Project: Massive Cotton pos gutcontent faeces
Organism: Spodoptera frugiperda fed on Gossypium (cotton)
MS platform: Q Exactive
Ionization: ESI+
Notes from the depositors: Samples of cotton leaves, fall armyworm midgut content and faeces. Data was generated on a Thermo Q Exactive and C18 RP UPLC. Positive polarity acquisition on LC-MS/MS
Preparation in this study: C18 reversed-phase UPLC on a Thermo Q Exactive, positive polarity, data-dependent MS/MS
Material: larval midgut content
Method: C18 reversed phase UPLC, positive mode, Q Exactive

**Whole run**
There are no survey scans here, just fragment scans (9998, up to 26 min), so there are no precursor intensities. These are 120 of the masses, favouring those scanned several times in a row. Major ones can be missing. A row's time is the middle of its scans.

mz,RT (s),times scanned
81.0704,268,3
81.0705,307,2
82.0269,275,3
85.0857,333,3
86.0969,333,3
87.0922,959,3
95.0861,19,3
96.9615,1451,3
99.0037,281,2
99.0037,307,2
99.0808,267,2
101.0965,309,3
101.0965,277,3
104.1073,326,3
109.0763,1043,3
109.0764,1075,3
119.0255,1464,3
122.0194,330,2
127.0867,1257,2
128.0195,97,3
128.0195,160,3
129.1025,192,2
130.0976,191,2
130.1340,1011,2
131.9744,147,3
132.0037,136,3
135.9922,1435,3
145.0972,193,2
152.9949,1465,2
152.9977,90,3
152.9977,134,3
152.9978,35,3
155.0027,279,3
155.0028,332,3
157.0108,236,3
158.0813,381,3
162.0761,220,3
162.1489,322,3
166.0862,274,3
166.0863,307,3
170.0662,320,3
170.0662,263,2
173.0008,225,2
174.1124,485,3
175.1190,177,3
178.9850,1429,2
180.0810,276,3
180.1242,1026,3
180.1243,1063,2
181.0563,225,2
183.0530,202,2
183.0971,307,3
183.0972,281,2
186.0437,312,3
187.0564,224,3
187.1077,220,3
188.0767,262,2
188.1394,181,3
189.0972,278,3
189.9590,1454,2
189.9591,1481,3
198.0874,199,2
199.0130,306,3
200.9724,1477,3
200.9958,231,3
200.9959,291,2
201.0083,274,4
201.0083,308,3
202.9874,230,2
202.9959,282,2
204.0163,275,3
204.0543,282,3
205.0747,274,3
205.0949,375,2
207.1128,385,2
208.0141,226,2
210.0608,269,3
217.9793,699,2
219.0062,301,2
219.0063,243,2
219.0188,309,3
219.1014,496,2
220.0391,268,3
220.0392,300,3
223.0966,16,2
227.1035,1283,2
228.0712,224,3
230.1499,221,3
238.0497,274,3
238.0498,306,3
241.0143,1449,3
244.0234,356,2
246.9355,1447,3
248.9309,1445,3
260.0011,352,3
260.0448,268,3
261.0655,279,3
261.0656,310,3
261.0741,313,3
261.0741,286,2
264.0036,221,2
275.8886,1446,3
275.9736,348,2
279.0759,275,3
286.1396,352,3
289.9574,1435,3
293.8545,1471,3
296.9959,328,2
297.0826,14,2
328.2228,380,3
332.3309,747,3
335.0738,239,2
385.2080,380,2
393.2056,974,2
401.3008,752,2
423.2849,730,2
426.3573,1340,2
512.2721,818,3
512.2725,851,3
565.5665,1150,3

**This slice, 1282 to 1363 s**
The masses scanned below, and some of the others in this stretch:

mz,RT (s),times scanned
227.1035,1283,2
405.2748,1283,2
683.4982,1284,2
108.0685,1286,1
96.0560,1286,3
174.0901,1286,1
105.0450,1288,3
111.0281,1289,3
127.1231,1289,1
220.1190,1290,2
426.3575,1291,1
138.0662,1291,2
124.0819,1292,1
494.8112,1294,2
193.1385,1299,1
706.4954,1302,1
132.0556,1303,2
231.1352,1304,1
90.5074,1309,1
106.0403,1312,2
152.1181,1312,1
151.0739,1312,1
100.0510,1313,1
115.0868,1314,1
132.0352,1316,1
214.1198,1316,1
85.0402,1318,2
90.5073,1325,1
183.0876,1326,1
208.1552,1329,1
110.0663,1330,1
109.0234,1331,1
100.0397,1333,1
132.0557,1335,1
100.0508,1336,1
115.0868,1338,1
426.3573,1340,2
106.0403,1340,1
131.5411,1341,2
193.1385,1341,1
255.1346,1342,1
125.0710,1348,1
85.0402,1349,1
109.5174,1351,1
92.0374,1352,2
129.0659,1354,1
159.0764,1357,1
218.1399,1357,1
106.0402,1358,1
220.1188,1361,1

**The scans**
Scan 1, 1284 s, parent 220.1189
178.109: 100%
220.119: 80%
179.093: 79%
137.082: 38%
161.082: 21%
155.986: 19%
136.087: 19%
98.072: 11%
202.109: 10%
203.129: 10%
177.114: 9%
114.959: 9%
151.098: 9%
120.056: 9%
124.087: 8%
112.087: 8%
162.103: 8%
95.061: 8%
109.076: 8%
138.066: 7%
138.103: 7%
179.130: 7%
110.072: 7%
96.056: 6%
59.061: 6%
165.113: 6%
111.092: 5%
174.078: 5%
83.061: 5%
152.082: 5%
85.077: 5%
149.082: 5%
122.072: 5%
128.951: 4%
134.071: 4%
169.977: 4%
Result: Best ion formula, uncertain: C10H14N5O+.
Peaks: 59.061: C2H7N2+ | 83.061: C4H7N2+ | 85.077: C4H9N2+ | 95.061: C5H7N2+ | 96.056: C4H6N3+ | 98.072: C4H8N3+ | 109.076: C6H9N2+ | 110.072: C5H8N3+ | 111.092: C6H11N2+ | 112.087: C5H10N3+ | 120.056: C6H6N3+ | 122.072: C6H8N3+ | 124.087: C6H10N3+ | 136.087: C7H10N3+ | 137.082: C6H9N4+ | 138.066: C6H8N3O+ | 138.103: C7H12N3+ | 149.082: C7H9N4+ | 151.098: C7H11N4+ | 152.082: C7H10N3O+ | 161.082: C8H9N4+ | 162.103: C9H12N3+ | 165.113: C8H13N4+ | 174.078: C8H8N5+ | 178.109: C8H12N5+ | 179.093: C8H11N4O+ | 202.109: C10H12N5+ | 220.119: precursor

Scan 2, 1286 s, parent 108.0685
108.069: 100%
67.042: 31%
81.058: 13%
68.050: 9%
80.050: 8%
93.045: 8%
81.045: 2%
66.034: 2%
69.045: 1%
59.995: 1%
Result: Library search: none. Formula: undetermined. Losses from the precursor: HCN to 81.058. Small ions: 93.045 C5H5N2+, 81.045 C4H5N2+, 80.050 C5H6N+, 68.050 C4H6N+, 66.034 C4H4N+.

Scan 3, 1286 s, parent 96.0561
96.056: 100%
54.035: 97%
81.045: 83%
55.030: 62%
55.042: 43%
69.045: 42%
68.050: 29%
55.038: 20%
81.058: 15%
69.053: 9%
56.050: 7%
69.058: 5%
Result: Best ion formula, uncertain: C4H6N3+.
Peaks: 54.035: C3H4N+ | 55.030: C2H3N2+ | 56.050: C3H6N+ | 69.045: C3H5N2+ | 96.056: precursor
Structure candidates for C4H5N3 [M+H]+, most likely first: 2-aminopyrimidine, Nc1ncccn1 (0.14) | something else (0.86)

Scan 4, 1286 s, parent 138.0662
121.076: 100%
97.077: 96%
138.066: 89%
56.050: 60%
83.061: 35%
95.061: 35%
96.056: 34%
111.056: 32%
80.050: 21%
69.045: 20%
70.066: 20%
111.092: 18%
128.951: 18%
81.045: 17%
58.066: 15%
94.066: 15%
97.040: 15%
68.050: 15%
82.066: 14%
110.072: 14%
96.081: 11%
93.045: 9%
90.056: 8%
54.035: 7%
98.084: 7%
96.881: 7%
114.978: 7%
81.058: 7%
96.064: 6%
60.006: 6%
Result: Ion formula C6H8N3O+; adduct and structure open.
Peaks: 54.035: C3H4N+ | 56.050: C3H6N+ | 68.050: C4H6N+ | 69.045: C3H5N2+ | 70.066: C4H8N+ | 80.050: C5H6N+ | 81.045: C4H5N2+ | 82.066: C5H8N+ | 83.061: C4H7N2+ | 93.045: C5H5N2+ | 95.061: C5H7N2+ | 96.056: C4H6N3+ | 97.040: C4H5N2O+ | 110.072: C5H8N3+ | 111.056: C5H7N2O+ | 138.066: precursor

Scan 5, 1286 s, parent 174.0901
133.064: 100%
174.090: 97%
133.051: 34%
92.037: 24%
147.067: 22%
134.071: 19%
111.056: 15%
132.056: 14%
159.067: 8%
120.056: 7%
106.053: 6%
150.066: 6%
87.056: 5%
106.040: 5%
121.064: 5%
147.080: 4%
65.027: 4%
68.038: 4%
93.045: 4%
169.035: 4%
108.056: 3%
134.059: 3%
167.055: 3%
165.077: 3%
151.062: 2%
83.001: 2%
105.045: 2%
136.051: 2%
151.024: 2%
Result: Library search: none. Formula: undetermined. Small ions: 134.071 C7H8N3+, 133.051 C6H5N4+, 132.056 C7H6N3+, 120.056 C6H6N3+.

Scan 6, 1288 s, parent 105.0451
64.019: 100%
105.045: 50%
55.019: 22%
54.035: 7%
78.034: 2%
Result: Best ion formula, uncertain: C6H5N2+. May be an in-source fragment.
Peaks: 64.019: C4H2N+ | 105.045: precursor

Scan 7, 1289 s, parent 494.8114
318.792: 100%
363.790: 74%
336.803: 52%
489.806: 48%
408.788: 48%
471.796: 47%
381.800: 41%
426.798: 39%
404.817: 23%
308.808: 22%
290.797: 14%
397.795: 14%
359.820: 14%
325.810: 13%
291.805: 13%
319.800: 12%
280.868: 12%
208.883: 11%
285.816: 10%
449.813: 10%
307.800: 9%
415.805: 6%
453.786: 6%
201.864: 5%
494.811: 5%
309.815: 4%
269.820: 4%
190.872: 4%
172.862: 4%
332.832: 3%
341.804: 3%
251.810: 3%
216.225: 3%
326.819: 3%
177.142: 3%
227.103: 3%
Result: Reads as inorganic or metal-containing ion.

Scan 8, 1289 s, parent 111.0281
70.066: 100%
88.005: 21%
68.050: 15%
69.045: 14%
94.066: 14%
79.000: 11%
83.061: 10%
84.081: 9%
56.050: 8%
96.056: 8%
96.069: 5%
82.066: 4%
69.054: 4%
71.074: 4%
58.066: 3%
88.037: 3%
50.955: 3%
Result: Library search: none. Formula: undetermined. Small ions: 56.050 C3H6N+.

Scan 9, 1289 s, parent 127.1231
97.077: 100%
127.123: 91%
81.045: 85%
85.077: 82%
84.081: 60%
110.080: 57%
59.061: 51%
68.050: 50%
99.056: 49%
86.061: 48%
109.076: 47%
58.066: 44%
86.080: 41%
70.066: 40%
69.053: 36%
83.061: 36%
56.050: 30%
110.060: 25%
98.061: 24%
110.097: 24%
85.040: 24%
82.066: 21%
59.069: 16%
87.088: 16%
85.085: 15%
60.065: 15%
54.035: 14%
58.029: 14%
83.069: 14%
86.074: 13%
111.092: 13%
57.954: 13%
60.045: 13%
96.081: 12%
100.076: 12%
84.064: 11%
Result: Likely formula C7H14N2 ([M+H]+, ion C7H15N2+).

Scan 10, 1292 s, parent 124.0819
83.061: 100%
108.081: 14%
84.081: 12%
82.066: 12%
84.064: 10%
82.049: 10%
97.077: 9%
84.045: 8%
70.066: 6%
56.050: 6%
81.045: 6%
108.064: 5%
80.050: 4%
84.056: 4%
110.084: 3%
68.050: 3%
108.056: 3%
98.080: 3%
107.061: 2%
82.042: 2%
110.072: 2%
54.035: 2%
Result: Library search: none. Formula: undetermined.

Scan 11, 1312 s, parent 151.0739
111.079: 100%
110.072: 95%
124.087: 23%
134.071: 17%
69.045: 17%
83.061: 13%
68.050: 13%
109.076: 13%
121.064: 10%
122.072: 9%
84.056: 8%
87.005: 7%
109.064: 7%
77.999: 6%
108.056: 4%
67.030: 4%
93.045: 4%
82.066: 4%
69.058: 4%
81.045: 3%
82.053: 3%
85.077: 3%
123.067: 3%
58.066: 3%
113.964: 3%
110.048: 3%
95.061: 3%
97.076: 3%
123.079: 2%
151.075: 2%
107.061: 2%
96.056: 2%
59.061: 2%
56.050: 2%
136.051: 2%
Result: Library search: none. Formula: undetermined. Losses from the precursor: CH2O to 121.064. Small ions: 134.071 C7H8N3+, 122.072 C6H8N3+, 110.072 C5H8N3+, 109.076 C6H9N2+, 84.056 C3H6N3+, 83.061 C4H7N2+. Commonly read as 110.072 (histidine immonium), though other structures fit.

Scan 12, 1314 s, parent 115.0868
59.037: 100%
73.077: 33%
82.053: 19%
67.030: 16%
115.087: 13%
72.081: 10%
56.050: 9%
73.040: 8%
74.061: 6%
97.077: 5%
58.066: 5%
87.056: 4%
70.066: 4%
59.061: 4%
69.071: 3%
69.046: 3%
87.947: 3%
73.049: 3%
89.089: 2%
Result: Likely formula C5H10N2O ([M+H]+, ion C5H11N2O+).
Peaks: 56.050: C3H6N+ | 58.066: C3H8N+ | 67.030: C3H3N2+ | 72.081: C4H10N+ | 73.040: C2H5N2O+ | 73.077: C3H9N2+ | 74.061: C3H8NO+ | 87.056: C3H7N2O+ | 97.077: C5H9N2+ | 115.087: precursor

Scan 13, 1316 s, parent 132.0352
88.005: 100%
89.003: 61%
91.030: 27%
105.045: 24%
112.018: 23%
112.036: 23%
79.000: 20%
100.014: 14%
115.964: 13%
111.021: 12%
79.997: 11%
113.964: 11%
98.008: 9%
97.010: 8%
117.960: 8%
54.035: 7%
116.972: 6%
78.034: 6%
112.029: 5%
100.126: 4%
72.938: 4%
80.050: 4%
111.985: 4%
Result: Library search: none. Formula: undetermined. Small ions: 54.035 C3H4N+.

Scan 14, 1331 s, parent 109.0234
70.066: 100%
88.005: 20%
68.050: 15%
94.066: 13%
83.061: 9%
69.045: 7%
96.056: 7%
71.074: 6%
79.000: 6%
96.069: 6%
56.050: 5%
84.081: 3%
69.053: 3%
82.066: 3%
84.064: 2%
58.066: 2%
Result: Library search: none. Formula: undetermined.

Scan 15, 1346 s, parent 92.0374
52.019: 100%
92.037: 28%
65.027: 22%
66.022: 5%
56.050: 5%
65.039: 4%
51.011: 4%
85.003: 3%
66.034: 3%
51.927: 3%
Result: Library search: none. Formula: undetermined. Losses from the precursor: HCN to 65.027. Small ions: 52.019 C3H2N+.

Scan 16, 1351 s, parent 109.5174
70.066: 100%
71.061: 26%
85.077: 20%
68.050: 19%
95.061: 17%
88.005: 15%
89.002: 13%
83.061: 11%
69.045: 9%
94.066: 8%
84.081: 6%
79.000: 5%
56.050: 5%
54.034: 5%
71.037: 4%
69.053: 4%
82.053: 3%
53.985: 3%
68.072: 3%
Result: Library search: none. Formula: undetermined.

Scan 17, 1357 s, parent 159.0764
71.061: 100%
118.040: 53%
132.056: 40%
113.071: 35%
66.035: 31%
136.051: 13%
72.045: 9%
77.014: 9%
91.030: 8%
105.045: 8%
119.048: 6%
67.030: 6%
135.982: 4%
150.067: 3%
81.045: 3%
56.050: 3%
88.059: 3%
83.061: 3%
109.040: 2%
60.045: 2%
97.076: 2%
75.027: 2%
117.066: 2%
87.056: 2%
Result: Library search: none. Formula: undetermined. Losses from the precursor: CH2O2 to 113.071. Small ions: 113.071 C5H9N2O+, 72.045 C3H6NO+, 71.061 C3H7N2+, 67.030 C3H3N2+, 66.035 C4H4N+.

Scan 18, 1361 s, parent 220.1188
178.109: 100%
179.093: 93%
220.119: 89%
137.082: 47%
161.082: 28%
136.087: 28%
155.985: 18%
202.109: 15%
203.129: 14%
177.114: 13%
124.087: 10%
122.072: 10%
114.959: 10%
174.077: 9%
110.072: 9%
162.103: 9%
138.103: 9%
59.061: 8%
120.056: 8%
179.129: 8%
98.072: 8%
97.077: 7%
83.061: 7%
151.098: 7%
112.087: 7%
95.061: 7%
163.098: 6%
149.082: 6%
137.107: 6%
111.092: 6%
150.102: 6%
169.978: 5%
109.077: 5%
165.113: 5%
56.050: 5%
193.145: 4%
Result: Best ion formula, uncertain: C10H14N5O+.
Peaks: 56.050: C3H6N+ | 59.061: C2H7N2+ | 83.061: C4H7N2+ | 95.061: C5H7N2+ | 97.077: C5H9N2+ | 98.072: C4H8N3+ | 109.077: C6H9N2+ | 110.072: C5H8N3+ | 111.092: C6H11N2+ | 112.087: C5H10N3+ | 120.056: C6H6N3+ | 122.072: C6H8N3+ | 124.087: C6H10N3+ | 136.087: C7H10N3+ | 137.082: C6H9N4+ | 137.107: C8H13N2+ | 138.103: C7H12N3+ | 149.082: C7H9N4+ | 150.102: C8H12N3+ | 151.098: C7H11N4+ | 161.082: C8H9N4+ | 162.103: C9H12N3+ | 163.098: C8H11N4+ | 165.113: C8H13N4+ | 174.077: C8H8N5+ | 178.109: C8H12N5+ | 179.093: C8H11N4O+ | 202.109: C10H12N5+ | 220.119: precursor

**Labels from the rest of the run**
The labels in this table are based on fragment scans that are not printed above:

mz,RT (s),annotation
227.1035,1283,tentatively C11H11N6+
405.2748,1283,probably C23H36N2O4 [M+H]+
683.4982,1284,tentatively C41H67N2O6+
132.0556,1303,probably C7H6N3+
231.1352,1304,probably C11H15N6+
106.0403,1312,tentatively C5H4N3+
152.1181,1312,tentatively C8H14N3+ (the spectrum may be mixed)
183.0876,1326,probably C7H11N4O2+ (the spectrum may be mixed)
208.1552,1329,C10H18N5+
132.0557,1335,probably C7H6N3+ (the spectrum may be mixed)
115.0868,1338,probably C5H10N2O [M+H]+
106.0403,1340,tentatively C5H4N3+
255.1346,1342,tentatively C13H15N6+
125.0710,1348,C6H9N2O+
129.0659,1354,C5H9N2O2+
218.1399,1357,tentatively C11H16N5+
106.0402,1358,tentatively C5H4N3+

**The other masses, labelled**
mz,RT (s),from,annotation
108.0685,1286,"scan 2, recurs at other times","unknown (perhaps background, or a peak's tail)"
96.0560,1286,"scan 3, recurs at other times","tentatively C4H6N3+ (perhaps background, or a peak's tail)"
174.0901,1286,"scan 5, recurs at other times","unknown (perhaps background, or a peak's tail)"
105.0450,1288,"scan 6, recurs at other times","tentatively C6H5N2+ (perhaps background, or a peak's tail)"
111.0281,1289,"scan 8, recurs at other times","unknown (perhaps background, or a peak's tail)"
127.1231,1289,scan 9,probably C7H14N2 [M+H]+
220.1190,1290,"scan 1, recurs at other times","tentatively C10H14N5O+ (perhaps background, or a peak's tail)"
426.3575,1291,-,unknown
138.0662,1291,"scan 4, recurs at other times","C6H8N3O+ (perhaps background, or a peak's tail)"
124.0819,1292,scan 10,unknown
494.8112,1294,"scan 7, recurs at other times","probably an inorganic or metal-containing ion (perhaps background, or a peak's tail)"
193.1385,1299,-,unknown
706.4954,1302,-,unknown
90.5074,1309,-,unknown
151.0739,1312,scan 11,unknown
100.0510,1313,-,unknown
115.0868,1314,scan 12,probably C5H10N2O [M+H]+
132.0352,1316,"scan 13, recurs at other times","unknown (perhaps background, or a peak's tail)"
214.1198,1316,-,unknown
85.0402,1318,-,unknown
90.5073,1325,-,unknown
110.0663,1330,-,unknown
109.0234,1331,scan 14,unknown
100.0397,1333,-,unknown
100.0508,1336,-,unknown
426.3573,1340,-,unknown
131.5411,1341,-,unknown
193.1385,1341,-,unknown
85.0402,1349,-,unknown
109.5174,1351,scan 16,unknown
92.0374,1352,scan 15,unknown
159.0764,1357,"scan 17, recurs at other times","unknown (perhaps background, or a peak's tail)"
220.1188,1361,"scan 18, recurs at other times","tentatively C10H14N5O+ (perhaps background, or a peak's tail)"